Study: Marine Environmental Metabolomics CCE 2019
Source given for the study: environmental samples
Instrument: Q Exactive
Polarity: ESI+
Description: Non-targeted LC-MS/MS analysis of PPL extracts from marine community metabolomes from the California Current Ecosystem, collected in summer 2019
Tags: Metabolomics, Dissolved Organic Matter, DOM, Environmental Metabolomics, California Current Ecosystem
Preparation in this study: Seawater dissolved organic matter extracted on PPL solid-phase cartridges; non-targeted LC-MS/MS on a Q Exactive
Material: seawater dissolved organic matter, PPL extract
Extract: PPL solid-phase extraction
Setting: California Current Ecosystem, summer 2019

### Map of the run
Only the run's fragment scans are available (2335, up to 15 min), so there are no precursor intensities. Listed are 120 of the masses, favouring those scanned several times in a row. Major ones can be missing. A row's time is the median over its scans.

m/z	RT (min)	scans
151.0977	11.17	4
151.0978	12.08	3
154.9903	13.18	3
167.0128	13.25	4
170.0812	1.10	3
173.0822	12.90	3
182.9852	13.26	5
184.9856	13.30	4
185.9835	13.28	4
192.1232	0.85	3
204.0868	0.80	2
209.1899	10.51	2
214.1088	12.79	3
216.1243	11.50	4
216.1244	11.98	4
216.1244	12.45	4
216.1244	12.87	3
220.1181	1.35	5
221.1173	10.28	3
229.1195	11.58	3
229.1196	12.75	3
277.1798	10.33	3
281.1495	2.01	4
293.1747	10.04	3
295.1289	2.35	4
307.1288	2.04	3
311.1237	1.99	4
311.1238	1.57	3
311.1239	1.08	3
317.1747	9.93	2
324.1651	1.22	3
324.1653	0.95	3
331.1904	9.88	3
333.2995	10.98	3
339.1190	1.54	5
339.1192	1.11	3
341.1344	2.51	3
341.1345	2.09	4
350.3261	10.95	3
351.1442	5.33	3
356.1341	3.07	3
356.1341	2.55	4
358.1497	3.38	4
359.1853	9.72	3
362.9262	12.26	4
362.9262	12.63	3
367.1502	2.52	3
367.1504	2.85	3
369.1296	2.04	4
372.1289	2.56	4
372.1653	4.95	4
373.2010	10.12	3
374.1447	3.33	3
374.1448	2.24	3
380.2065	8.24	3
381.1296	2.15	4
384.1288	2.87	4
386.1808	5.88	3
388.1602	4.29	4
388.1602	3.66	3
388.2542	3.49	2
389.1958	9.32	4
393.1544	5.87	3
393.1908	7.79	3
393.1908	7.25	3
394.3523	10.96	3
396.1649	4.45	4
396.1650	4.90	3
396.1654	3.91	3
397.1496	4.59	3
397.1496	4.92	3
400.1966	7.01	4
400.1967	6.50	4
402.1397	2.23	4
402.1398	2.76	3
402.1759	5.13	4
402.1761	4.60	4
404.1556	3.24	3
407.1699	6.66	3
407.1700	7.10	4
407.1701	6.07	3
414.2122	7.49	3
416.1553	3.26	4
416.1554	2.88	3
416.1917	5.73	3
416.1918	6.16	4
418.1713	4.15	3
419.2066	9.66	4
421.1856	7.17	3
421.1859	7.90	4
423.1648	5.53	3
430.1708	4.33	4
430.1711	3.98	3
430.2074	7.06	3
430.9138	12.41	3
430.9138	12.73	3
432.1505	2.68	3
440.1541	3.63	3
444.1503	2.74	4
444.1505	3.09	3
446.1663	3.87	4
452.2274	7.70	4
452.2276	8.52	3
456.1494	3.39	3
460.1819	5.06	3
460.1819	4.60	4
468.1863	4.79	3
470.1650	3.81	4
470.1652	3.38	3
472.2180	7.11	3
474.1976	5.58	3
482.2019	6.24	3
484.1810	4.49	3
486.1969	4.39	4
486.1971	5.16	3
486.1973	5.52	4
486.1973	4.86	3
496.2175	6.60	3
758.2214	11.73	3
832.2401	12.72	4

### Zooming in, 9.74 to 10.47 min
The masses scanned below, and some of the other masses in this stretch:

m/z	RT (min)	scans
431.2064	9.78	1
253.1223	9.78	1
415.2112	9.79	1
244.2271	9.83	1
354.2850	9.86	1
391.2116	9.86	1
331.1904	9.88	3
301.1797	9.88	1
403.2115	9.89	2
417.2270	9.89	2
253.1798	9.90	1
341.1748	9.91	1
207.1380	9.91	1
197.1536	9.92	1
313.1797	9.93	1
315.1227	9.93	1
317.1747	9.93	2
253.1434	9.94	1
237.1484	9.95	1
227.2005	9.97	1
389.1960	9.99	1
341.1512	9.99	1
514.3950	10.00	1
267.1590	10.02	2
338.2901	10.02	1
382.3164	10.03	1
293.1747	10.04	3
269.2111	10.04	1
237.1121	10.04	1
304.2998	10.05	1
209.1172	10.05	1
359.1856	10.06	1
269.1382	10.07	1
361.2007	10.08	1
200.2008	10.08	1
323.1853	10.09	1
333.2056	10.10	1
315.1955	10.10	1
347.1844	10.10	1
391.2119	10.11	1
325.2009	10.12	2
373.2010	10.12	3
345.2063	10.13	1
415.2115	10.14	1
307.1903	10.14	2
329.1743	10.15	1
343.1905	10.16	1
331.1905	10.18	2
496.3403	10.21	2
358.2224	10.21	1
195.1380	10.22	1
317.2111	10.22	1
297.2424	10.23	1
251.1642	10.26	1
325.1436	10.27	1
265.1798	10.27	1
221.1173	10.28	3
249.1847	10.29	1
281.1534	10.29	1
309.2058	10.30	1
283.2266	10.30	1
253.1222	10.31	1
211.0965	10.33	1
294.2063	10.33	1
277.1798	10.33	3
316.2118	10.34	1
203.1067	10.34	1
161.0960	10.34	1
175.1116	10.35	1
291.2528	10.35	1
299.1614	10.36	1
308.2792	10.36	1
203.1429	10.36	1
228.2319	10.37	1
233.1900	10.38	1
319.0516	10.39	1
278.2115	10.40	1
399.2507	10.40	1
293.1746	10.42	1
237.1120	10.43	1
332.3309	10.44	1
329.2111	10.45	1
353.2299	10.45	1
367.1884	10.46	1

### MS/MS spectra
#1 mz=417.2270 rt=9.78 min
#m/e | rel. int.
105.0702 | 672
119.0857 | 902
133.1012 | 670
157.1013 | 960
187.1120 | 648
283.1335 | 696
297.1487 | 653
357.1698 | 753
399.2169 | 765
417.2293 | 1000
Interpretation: Composition C24H33O6+; not identified further.
Peak formulas, by exact mass:
  417.2293: C24H33O6+ (precursor)
  399.2169: C24H31O5+
  357.1698: C21H25O5+
  297.1487: C19H21O3+
  283.1335: C18H19O3+
  187.1120: C13H15O+
  157.1013: C12H13+
  133.1012: C10H13+
  119.0857: C9H11+
  105.0702: C8H9+
Structure candidates, most likely first:
  C=C1CC23CC1(CC)CCC2C12CCC(OC(C)=O)C(C)(C(=O)O1)C2C3C(=O)OC as [M+H]+: 6%
  Asperterpene F, C=C1CC2C3(C)CCC(=O)C(C)(C)C3C(=O)C(O)C2(C)C2C(=O)OC(C)C(=O)C12C as [M+H]+: 6%
  Nigakilactone C, COC1=CC(C)C2CC3OC(=O)CC4C(C)C(OC)C(OC(C)=O)C(C2(C)C1=O)C34C as [M+H-H2O]+: 4%
  COC1C2=C(C(=O)C3(C(C)C)C(=O)CC(C)(O)C23)C23CCCC(C)(C)C2C1OC3=O as [M+H]+: 3%
  not listed: 81%

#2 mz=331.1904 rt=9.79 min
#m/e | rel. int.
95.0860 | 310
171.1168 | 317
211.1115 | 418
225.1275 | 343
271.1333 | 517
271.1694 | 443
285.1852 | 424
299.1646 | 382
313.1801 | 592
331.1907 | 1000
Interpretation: Composition C20H27O4+; not identified further.
Peak formulas, by exact mass:
  331.1907: C20H27O4+ (precursor)
  313.1801: C20H25O3+
  299.1646: C19H23O3+
  285.1852: C19H25O2+
  271.1694: C18H23O2+
  271.1333: C17H19O3+
  225.1275: C16H17O+
  211.1115: C15H15O+
  171.1168: C13H15+
  95.0860: C7H11+

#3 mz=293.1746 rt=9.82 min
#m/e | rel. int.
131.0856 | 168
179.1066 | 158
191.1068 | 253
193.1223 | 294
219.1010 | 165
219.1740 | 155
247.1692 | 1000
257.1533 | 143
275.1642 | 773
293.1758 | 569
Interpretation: C17H25O4+; most likely C17H24O4 as [M+H]+. No structure assigned.
Peak formulas, by exact mass:
  293.1758: C17H25O4+ (precursor)
  275.1642: C17H23O3+
  247.1692: C16H23O2+
  193.1223: C12H17O2+
  191.1068: C12H15O2+
  179.1066: C11H15O2+
  131.0856: C10H11+

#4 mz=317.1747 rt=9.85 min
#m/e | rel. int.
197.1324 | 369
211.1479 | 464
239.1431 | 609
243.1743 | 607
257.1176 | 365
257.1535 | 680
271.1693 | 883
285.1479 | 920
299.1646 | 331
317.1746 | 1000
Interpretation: Composition C19H25O4+; not identified further.
Peak formulas, by exact mass:
  317.1746: C19H25O4+ (precursor)
  299.1646: C19H23O3+
  271.1693: C18H23O2+
  257.1535: C17H21O2+
  257.1176: C16H17O3+
  243.1743: C17H23O+
  239.1431: C17H19O+
  211.1479: C16H19+
  197.1324: C15H17+

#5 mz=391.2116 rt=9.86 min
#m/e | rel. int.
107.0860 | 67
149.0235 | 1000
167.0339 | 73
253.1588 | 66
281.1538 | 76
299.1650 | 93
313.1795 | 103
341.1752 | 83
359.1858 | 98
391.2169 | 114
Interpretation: Composition C22H31O6+; not identified further.
Peak formulas, by exact mass:
  391.2169: C22H31O6+ (precursor)
  359.1858: C21H27O5+
  341.1752: C21H25O4+
  299.1650: C19H23O3+
  281.1538: C19H21O2+
  253.1588: C18H21O+
  167.0339: C8H7O4+
  149.0235: C8H5O3+
  107.0860: C8H11+

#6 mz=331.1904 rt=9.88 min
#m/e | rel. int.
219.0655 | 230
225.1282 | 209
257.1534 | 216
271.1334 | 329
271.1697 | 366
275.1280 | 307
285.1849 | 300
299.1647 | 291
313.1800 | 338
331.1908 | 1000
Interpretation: Composition C20H27O4+; not identified further.
Peak formulas, by exact mass:
  331.1908: C20H27O4+ (precursor)
  313.1800: C20H25O3+
  299.1647: C19H23O3+
  285.1849: C19H25O2+
  275.1280: C16H19O4+
  271.1697: C18H23O2+
  271.1334: C17H19O3+
  257.1534: C17H21O2+
  225.1282: C16H17O+
  219.0655: C12H11O4+

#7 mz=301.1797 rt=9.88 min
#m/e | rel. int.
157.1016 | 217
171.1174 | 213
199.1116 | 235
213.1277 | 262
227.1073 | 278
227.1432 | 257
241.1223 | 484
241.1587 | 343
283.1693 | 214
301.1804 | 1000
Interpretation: Composition C19H25O3+; not identified further.
Peak formulas, by exact mass:
  301.1804: C19H25O3+ (precursor)
  283.1693: C19H23O2+
  241.1587: C17H21O+
  241.1223: C16H17O2+
  227.1432: C16H19O+
  227.1073: C15H15O2+
  213.1277: C15H17O+
  199.1116: C14H15O+
  171.1174: C13H15+
  157.1016: C12H13+

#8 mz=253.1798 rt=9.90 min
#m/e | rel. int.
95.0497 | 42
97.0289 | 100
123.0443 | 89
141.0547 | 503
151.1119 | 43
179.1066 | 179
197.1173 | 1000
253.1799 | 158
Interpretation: C15H25O3+; most likely C15H24O3 as [M+H]+. No structure assigned.
Peak formulas, by exact mass:
  253.1799: C15H25O3+ (precursor)
  197.1173: C11H17O3+
  179.1066: C11H15O2+
  151.1119: C10H15O+
  141.0547: C7H9O3+
  123.0443: C7H7O2+
  97.0289: C5H5O2+
  95.0497: C6H7O+
Structure candidates for C15H24O3 [M+H]+, most likely first:
  5,7-ditert-butyl-8-oxabicyclo[3.2.1]octane-3,6-dione, CC(C)(C)C1C(=O)C2(C(C)(C)C)CC(=O)CC1O2: 9%
  CC(C)(C)CC(=O)C=CC=CC(=O)OC(C)(C)C (in silico): 4%
  not listed: 87%

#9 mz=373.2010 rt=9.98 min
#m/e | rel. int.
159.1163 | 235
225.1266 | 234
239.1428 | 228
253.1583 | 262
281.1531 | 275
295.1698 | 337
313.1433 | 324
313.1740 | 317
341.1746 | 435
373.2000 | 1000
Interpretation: Composition C22H29O5+; not identified further.
Peak formulas, by exact mass:
  373.2000: C22H29O5+ (precursor)
  295.1698: C20H23O2+
  239.1428: C17H19O+

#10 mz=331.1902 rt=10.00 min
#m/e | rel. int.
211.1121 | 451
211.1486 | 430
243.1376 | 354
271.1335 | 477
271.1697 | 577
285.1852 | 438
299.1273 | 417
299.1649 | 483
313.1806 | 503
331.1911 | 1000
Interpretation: Composition C20H27O4+; not identified further.
Peak formulas, by exact mass:
  331.1911: C20H27O4+ (precursor)
  313.1806: C20H25O3+
  299.1649: C19H23O3+
  285.1852: C19H25O2+
  271.1697: C18H23O2+
  271.1335: C17H19O3+
  211.1486: C16H19+
  211.1121: C15H15O+

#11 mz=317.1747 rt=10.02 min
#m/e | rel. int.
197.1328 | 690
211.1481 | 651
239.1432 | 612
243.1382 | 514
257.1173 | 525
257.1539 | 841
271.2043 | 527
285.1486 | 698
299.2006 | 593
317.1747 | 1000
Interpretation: Composition C19H25O4+; not identified further.
Peak formulas, by exact mass:
  317.1747: C19H25O4+ (precursor)
  285.1486: C18H21O3+
  257.1539: C17H21O2+
  257.1173: C16H17O3+
  243.1382: C16H19O2+
  239.1432: C17H19O+
  211.1481: C16H19+
  197.1328: C15H17+

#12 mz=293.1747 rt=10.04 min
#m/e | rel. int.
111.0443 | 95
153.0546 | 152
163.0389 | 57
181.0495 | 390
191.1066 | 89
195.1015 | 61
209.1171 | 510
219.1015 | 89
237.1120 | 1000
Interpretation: C17H25O4+; most likely C17H24O4 as [M+H]+. No structure assigned.
Peak formulas, by exact mass:
  237.1120: C13H17O4+
  219.1015: C13H15O3+
  209.1171: C12H17O3+
  195.1015: C11H15O3+
  191.1066: C12H15O2+
  181.0495: C9H9O4+
  163.0389: C9H7O3+
  153.0546: C8H9O3+
  111.0443: C6H7O2+

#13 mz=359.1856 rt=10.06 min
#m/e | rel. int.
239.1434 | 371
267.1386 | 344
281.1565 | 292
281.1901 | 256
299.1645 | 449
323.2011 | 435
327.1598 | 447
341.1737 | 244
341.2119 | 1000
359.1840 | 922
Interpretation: Precursor loses CH4O to 327.1598, C2H4O2 to 299.1645. Formula: undetermined. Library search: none.

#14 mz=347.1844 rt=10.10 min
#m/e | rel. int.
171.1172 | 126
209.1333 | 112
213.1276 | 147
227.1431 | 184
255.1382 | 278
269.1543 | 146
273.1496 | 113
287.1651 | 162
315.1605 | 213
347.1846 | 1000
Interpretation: Composition C20H27O5+; not identified further.
Peak formulas, by exact mass:
  347.1846: C20H27O5+ (precursor)
  315.1605: C19H23O4+
  287.1651: C18H23O3+
  273.1496: C17H21O3+
  269.1543: C18H21O2+
  255.1382: C17H19O2+
  227.1431: C16H19O+
  213.1276: C15H17O+
  209.1333: C16H17+
  171.1172: C13H15+

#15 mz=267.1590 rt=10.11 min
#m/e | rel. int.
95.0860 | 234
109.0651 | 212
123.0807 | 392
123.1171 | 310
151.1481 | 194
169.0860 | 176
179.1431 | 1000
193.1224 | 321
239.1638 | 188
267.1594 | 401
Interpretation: Composition C15H23O4+; not identified further.
Peak formulas, by exact mass:
  267.1594: C15H23O4+ (precursor)
  193.1224: C12H17O2+
  179.1431: C12H19O+
  169.0860: C9H13O3+
  151.1481: C11H19+
  123.1171: C9H15+
  123.0807: C8H11O+
  109.0651: C7H9O+
  95.0860: C7H11+

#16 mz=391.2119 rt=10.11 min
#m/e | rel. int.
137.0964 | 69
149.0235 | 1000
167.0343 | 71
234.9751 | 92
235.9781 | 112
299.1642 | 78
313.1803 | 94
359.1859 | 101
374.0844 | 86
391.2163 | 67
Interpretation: C22H31O6+; most likely C22H30O6 as [M+H]+. No structure assigned.
Peak formulas, by exact mass:
  391.2163: C22H31O6+ (precursor)
  359.1859: C21H27O5+
  313.1803: C20H25O3+
  299.1642: C19H23O3+
  167.0343: C8H7O4+
  149.0235: C8H5O3+
  137.0964: C9H13O+

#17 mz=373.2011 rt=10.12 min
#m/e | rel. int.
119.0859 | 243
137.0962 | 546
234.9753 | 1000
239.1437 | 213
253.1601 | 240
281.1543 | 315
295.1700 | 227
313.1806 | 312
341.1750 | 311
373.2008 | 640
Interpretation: Composition C22H29O5+; not identified further.
Peak formulas, by exact mass:
  373.2008: C22H29O5+ (precursor)
  341.1750: C21H25O4+
  313.1806: C20H25O3+
  295.1700: C20H23O2+
  281.1543: C19H21O2+
  253.1601: C18H21O+
  239.1437: C17H19O+
  137.0962: C9H13O+
  119.0859: C9H11+

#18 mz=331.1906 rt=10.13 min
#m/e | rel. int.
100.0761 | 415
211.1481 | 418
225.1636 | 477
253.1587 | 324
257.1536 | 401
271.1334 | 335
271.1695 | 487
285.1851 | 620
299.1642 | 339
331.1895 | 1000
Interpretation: Composition C20H27O4+; not identified further.
Peak formulas, by exact mass:
  331.1895: C20H27O4+ (precursor)
  299.1642: C19H23O3+
  285.1851: C19H25O2+
  271.1695: C18H23O2+
  271.1334: C17H19O3+
  257.1536: C17H21O2+
  253.1587: C18H21O+
  225.1636: C17H21+
  211.1481: C16H19+

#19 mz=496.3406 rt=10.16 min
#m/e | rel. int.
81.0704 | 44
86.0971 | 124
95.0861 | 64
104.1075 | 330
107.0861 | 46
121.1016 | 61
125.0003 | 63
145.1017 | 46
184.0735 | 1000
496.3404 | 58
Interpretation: LPC 16:0, C24H50NO7P, [M+H]+; lysophosphatidylcholine by its class-specific fragments. The spectrum gives chain length, not branching or attachment site.
Peak formulas, by exact mass:
  496.3404: C24H51NO7P+ (precursor)
  184.0735: C5H15NO4P+
  145.1017: C11H13+
  125.0003: C2H6O4P+
  121.1016: C9H13+
  107.0861: C8H11+
  104.1075: C5H14NO+
  95.0861: C7H11+
  86.0971: C5H12N+
  81.0704: C6H9+

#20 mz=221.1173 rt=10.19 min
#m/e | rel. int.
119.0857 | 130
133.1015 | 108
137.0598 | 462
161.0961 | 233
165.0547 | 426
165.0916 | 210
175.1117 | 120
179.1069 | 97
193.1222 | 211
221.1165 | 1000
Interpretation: Composition C13H17O3+; not identified further.
Peak formulas, by exact mass:
  221.1165: C13H17O3+ (precursor)
  193.1222: C12H17O2+
  179.1069: C11H15O2+
  175.1117: C12H15O+
  165.0916: C10H13O2+
  165.0547: C9H9O3+
  161.0961: C11H13O+
  137.0598: C8H9O2+
  133.1015: C10H13+
  119.0857: C9H11+

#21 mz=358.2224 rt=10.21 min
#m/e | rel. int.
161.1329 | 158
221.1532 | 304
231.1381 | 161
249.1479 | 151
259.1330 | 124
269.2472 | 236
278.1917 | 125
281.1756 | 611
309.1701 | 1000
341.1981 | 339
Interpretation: C18H32NO6+; most likely C18H28O6 as [M+NH4]+. No structure assigned.
Peak formulas, by exact mass:
  341.1981: C18H29O6+
  309.1701: C17H25O5+
  281.1756: C16H25O4+
  259.1330: C16H19O3+
  231.1381: C15H19O2+
  161.1329: C12H17+

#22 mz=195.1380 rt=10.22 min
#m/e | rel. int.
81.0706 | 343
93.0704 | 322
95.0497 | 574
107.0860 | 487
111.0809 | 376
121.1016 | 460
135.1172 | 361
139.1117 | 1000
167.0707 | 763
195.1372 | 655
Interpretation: C12H19O2+; most likely C12H18O2 as [M+H]+. No structure assigned.
Peak formulas, by exact mass:
  195.1372: C12H19O2+ (precursor)
  139.1117: C9H15O+
  135.1172: C10H15+
  121.1016: C9H13+
  111.0809: C7H11O+
  107.0860: C8H11+
  95.0497: C6H7O+
  93.0704: C7H9+
  81.0706: C6H9+

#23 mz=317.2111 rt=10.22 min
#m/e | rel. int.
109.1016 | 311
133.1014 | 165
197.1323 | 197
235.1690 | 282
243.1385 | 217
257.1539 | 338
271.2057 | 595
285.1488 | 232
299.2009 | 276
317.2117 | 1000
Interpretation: Composition C20H29O3+; not identified further.
Peak formulas, by exact mass:
  317.2117: C20H29O3+ (precursor)
  299.2009: C20H27O2+
  271.2057: C19H27O+
  257.1539: C17H21O2+
  243.1385: C16H19O2+
  197.1323: C15H17+
  133.1014: C10H13+
  109.1016: C8H13+

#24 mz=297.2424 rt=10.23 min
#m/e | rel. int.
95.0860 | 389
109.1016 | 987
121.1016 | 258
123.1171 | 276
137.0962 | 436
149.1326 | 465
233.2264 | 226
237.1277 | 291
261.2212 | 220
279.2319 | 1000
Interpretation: Composition C18H33O3+; not identified further.
Peak formulas, by exact mass:
  279.2319: C18H31O2+
  261.2212: C18H29O+
  233.2264: C17H29+
  149.1326: C11H17+
  137.0962: C9H13O+
  123.1171: C9H15+
  121.1016: C9H13+
  109.1016: C8H13+
  95.0860: C7H11+

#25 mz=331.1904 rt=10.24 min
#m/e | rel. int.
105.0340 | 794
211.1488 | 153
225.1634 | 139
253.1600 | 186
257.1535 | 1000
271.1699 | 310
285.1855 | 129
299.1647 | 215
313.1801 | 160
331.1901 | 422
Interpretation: Composition C20H27O4+; not identified further.
Peak formulas, by exact mass:
  331.1901: C20H27O4+ (precursor)
  313.1801: C20H25O3+
  299.1647: C19H23O3+
  285.1855: C19H25O2+
  271.1699: C18H23O2+
  257.1535: C17H21O2+
  253.1600: C18H21O+
  211.1488: C16H19+
  105.0340: C7H5O+

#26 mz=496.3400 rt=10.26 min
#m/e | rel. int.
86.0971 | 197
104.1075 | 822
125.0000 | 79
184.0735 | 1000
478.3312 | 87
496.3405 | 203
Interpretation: lysophosphatidylcholine; LPC 16:0; C24H50NO7P; [M+H]+.
Peak formulas, by exact mass:
  496.3405: C24H51NO7P+ (precursor)
  478.3312: C24H49NO6P+
  184.0735: C5H15NO4P+
  125.0000: C2H6O4P+
  104.1075: C5H14NO+
  86.0971: C5H12N+

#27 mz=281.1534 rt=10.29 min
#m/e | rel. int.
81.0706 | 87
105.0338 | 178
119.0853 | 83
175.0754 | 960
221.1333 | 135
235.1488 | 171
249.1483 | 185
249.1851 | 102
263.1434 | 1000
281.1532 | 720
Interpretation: Composition C19H21O2+; not identified further.
Peak formulas, by exact mass:
  281.1532: C19H21O2+ (precursor)
  263.1434: C19H19O+
  235.1488: C18H19+
  221.1333: C17H17+
  175.0754: C11H11O2+
  119.0853: C9H11+
  105.0338: C7H5O+
  81.0706: C6H9+

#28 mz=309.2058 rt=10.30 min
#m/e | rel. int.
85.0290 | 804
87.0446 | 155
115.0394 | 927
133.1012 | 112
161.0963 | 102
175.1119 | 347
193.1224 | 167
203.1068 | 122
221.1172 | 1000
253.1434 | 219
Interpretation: Composition C18H29O4+; not identified further.
Peak formulas, by exact mass:
  253.1434: C14H21O4+
  221.1172: C13H17O3+
  193.1224: C12H17O2+
  175.1119: C12H15O+
  161.0963: C11H13O+
  133.1012: C10H13+
  115.0394: C5H7O3+
  87.0446: C4H7O2+
  85.0290: C4H5O2+

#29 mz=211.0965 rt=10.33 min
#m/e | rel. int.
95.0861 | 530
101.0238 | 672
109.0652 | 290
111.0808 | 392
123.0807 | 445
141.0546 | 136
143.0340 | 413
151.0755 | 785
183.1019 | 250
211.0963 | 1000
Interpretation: Composition C11H15O4+; not identified further.
Peak formulas, by exact mass:
  211.0963: C11H15O4+ (precursor)
  183.1019: C10H15O3+
  151.0755: C9H11O2+
  143.0340: C6H7O4+
  141.0546: C7H9O3+
  123.0807: C8H11O+
  111.0808: C7H11O+
  109.0652: C7H9O+
  101.0238: C4H5O3+
  95.0861: C7H11+

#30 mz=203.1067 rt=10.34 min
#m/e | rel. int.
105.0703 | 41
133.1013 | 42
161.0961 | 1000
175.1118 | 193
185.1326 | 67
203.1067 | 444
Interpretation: Composition C13H15O2+; not identified further.
Peak formulas, by exact mass:
  203.1067: C13H15O2+ (precursor)
  175.1118: C12H15O+
  161.0961: C11H13O+
  133.1013: C10H13+
  105.0703: C8H9+

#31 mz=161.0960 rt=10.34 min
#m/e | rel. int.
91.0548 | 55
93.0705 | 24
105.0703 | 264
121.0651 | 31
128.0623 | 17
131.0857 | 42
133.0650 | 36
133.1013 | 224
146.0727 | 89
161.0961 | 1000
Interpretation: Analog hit: 4-Phenyl-3-buten-2-one | CC(=O)C=Cc1ccccc1 | [M+H]+ | delta +14.0157 | +CH2. Likely C11H12O, observed as [M+H]+. Likely change: one more CH2 (methylated form or homolog). The scaffold is a hypothesis.
Peak formulas, by exact mass:
  161.0961: C11H13O+ (precursor)
  146.0727: C10H10O+•
  133.1013: C10H13+
  131.0857: C10H11+
  121.0651: C8H9O+
  105.0703: C8H9+
  93.0705: C7H9+
  91.0548: C7H7+

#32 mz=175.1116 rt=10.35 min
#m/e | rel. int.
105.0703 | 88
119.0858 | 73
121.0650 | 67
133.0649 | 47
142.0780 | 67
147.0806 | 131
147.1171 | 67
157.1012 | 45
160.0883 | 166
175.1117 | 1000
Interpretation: Composition C12H15O+; not identified further.
Peak formulas, by exact mass:
  175.1117: C12H15O+ (precursor)
  160.0883: C11H12O+•
  157.1012: C12H13+
  147.1171: C11H15+
  147.0806: C10H11O+
  142.0780: C11H10+•
  133.0649: C9H9O+
  121.0650: C8H9O+
  119.0858: C9H11+
  105.0703: C8H9+

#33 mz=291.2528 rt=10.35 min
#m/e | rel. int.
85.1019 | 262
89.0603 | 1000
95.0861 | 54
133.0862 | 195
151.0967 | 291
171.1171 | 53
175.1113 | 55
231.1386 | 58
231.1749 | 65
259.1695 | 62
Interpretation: C16H35O4+; most likely C16H34O4 as [M+H]+. No structure assigned. Likely class: Organooxygen compounds.
Peak formulas, by exact mass:
  151.0967: C6H15O4+
  95.0861: C7H11+
  85.1019: C6H13+

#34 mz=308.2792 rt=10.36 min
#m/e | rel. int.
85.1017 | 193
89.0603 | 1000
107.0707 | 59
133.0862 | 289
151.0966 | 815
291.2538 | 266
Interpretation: Elutes with scan 33, and together they fit one molecule, C16H34O4, as [M+H]+ there and [M+NH4]+ here. Tentatively 2-[2-(2-decoxyethoxy)ethoxy]ethanol, CCCCCCCCCCOCCOCCOCCO or a related isomer (C16H34O4, [M+NH4]+). Likely class: Organooxygen compounds.
Peak formulas, by exact mass:
  291.2538: C16H35O4+
  151.0966: C6H15O4+
  107.0707: C4H11O3+
  85.1017: C6H13+

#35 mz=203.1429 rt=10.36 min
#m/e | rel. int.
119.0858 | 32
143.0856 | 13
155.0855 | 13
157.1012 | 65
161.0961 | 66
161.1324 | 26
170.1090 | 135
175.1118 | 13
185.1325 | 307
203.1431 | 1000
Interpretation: Composition C14H19O+; not identified further.
Peak formulas, by exact mass:
  203.1431: C14H19O+ (precursor)
  185.1325: C14H17+
  175.1118: C12H15O+
  170.1090: C13H14+•
  161.1324: C12H17+
  161.0961: C11H13O+
  157.1012: C12H13+
  155.0855: C12H11+
  143.0856: C11H11+
  119.0858: C9H11+

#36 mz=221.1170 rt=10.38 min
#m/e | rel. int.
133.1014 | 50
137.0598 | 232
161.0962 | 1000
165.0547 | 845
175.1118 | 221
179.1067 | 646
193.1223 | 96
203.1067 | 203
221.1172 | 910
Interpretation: Composition C13H17O3+; not identified further.
Peak formulas, by exact mass:
  221.1172: C13H17O3+ (precursor)
  203.1067: C13H15O2+
  193.1223: C12H17O2+
  179.1067: C11H15O2+
  175.1118: C12H15O+
  165.0547: C9H9O3+
  161.0962: C11H13O+
  137.0598: C8H9O2+
  133.1014: C10H13+

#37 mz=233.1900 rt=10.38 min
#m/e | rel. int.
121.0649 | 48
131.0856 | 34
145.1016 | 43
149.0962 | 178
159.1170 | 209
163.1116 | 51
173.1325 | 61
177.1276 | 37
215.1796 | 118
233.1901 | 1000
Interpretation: Composition C16H25O+; not identified further.
Peak formulas, by exact mass:
  233.1901: C16H25O+ (precursor)
  215.1796: C16H23+
  177.1276: C12H17O+
  173.1325: C13H17+
  163.1116: C11H15O+
  159.1170: C12H15+
  149.0962: C10H13O+
  145.1016: C11H13+
  131.0856: C10H11+
  121.0649: C8H9O+
Structure candidates, most likely first:
  Sclareolide, CC1(C)CCCC2(C)C1CCC1(C)OC(=O)CC12 as [M+H-H2O]+: 45%
  CC1(C)CCCC2(C)CC3=C(CC12)C(=O)CC3 as [M+H]+: 5%
  C=C(C)C1OC2CCCCC2C2=CCCCC21 as [M+H]+: 3%
  not listed: 47%

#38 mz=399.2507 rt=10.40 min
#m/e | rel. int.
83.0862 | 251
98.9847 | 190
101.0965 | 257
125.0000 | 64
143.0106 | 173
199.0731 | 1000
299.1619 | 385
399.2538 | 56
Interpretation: C18H39O7P, seen as [M+H]+. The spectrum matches Tri(butoxyethyl)phosphate, CCCCOCCOP(=O)(OCCOCCCC)OCCOCCCC (MSI level 2). (Organic acids and derivatives > Organic phosphoric acids and derivatives).
Peak formulas, by exact mass:
  399.2538: C18H40O7P+ (precursor)
  299.1619: C12H28O6P+ (*OP(=O)(OCCOCCCC)OCCOCCCC)
  199.0731: C6H16O5P+
  143.0106: C2H8O5P+
  125.0000: C2H6O4P+
  101.0965: C6H13O+ (*CCOCCCC)
  98.9847: H4O4P+
  83.0862: C6H11+

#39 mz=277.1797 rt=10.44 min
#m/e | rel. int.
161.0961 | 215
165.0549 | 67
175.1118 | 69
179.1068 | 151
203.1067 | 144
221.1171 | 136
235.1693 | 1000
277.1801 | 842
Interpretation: Composition C17H25O3+; not identified further.
Peak formulas, by exact mass:
  277.1801: C17H25O3+ (precursor)
  235.1693: C15H23O2+
  221.1171: C13H17O3+
  203.1067: C13H15O2+
  179.1068: C11H15O2+
  175.1118: C12H15O+
  165.0549: C9H9O3+
  161.0961: C11H13O+
Structure candidates for C17H24O3 [M+H]+, most likely first:
  CC(=O)OC=C1C=C(C(C)(C)C)C(=O)C(C(C)(C)C)=C1: 26%
  (3,6-ditert-butyl-2-formylphenyl) acetate, CC(=O)Oc1c(C(C)(C)C)ccc(C(C)(C)C)c1C=O: 3%
  not listed: 71%

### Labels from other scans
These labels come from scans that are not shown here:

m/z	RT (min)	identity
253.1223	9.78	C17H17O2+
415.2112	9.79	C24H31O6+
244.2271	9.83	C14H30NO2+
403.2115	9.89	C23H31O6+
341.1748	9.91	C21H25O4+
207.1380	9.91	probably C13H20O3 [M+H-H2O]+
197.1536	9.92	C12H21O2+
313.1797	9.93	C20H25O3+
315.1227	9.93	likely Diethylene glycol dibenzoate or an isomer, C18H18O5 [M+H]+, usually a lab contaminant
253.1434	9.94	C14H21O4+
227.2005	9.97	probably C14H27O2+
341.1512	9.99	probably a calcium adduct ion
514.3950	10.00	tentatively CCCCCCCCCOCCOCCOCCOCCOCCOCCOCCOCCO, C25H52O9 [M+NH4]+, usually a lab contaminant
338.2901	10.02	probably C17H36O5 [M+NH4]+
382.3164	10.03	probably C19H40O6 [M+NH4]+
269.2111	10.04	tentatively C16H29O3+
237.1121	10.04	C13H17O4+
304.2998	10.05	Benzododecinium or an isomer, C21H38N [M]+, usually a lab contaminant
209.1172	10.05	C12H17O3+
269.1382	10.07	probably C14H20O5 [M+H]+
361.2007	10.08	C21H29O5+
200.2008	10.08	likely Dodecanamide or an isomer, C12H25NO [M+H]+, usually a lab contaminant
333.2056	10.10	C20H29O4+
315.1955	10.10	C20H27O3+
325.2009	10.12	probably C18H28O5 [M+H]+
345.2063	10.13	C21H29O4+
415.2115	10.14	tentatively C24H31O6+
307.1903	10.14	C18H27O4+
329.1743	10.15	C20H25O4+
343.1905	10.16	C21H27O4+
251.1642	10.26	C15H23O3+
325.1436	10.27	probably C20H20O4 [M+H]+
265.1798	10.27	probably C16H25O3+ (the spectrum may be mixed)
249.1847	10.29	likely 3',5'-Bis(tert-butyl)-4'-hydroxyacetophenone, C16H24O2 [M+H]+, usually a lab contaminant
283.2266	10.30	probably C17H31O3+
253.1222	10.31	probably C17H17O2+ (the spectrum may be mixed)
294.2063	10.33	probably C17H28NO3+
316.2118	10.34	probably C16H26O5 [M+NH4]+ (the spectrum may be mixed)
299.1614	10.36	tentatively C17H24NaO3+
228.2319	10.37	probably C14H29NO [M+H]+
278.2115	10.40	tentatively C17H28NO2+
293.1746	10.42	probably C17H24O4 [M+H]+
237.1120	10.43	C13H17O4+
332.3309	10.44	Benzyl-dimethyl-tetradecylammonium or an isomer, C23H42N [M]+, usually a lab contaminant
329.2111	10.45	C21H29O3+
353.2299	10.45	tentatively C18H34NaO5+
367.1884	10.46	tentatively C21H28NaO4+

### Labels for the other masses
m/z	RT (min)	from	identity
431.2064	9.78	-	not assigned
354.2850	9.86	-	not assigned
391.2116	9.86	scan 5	C22H31O6+
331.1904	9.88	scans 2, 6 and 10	C20H27O4+
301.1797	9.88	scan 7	C19H25O3+
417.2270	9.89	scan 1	C24H33O6+
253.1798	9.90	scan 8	probably C15H24O3 [M+H]+
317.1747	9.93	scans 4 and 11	C19H25O4+
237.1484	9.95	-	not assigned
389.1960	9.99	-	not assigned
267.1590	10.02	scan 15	C15H23O4+
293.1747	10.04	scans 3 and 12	probably C17H24O4 [M+H]+
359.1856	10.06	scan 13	not assigned
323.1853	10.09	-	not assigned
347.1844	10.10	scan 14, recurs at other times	C20H27O5+ (perhaps background, or a peak's tail)
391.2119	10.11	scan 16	probably C22H30O6 [M+H]+
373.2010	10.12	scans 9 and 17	C22H29O5+
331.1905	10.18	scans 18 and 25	C20H27O4+
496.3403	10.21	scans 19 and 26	LPC 16:0, C24H50NO7P [M+H]+
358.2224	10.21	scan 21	probably C18H28O6 [M+NH4]+
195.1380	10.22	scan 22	probably C12H18O2 [M+H]+
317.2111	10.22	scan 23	C20H29O3+
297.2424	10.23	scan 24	C18H33O3+
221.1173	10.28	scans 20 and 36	C13H17O3+
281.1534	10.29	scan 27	C19H21O2+
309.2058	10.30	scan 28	C18H29O4+
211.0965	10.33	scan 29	C11H15O4+
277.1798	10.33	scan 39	C17H25O3+
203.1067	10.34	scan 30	C13H15O2+
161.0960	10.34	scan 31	probably C11H12O [M+H]+
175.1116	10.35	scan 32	C12H15O+
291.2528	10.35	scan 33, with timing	probably [M+H]+ of the molecule that gives 308.2792 (tentatively 2-[2-(2-decoxyethoxy)ethoxy]ethanol or an isomer), usually a lab contaminant
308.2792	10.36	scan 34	tentatively 2-[2-(2-decoxyethoxy)ethoxy]ethanol or an isomer, C16H34O4 [M+NH4]+, usually a lab contaminant
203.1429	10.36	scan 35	C14H19O+
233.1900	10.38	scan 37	C16H25O+
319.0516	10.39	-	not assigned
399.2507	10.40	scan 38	putatively Tri(butoxyethyl)phosphate, C18H39O7P [M+H]+, usually a lab contaminant

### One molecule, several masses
- At 10.36 min, 2 masses probably come from one molecule, tentatively 2-[2-(2-decoxyethoxy)ethoxy]ethanol or an isomer (C16H34O4), usually a lab contaminant: 308.2792 [M+NH4]+ and 291.2528 [M+H]+.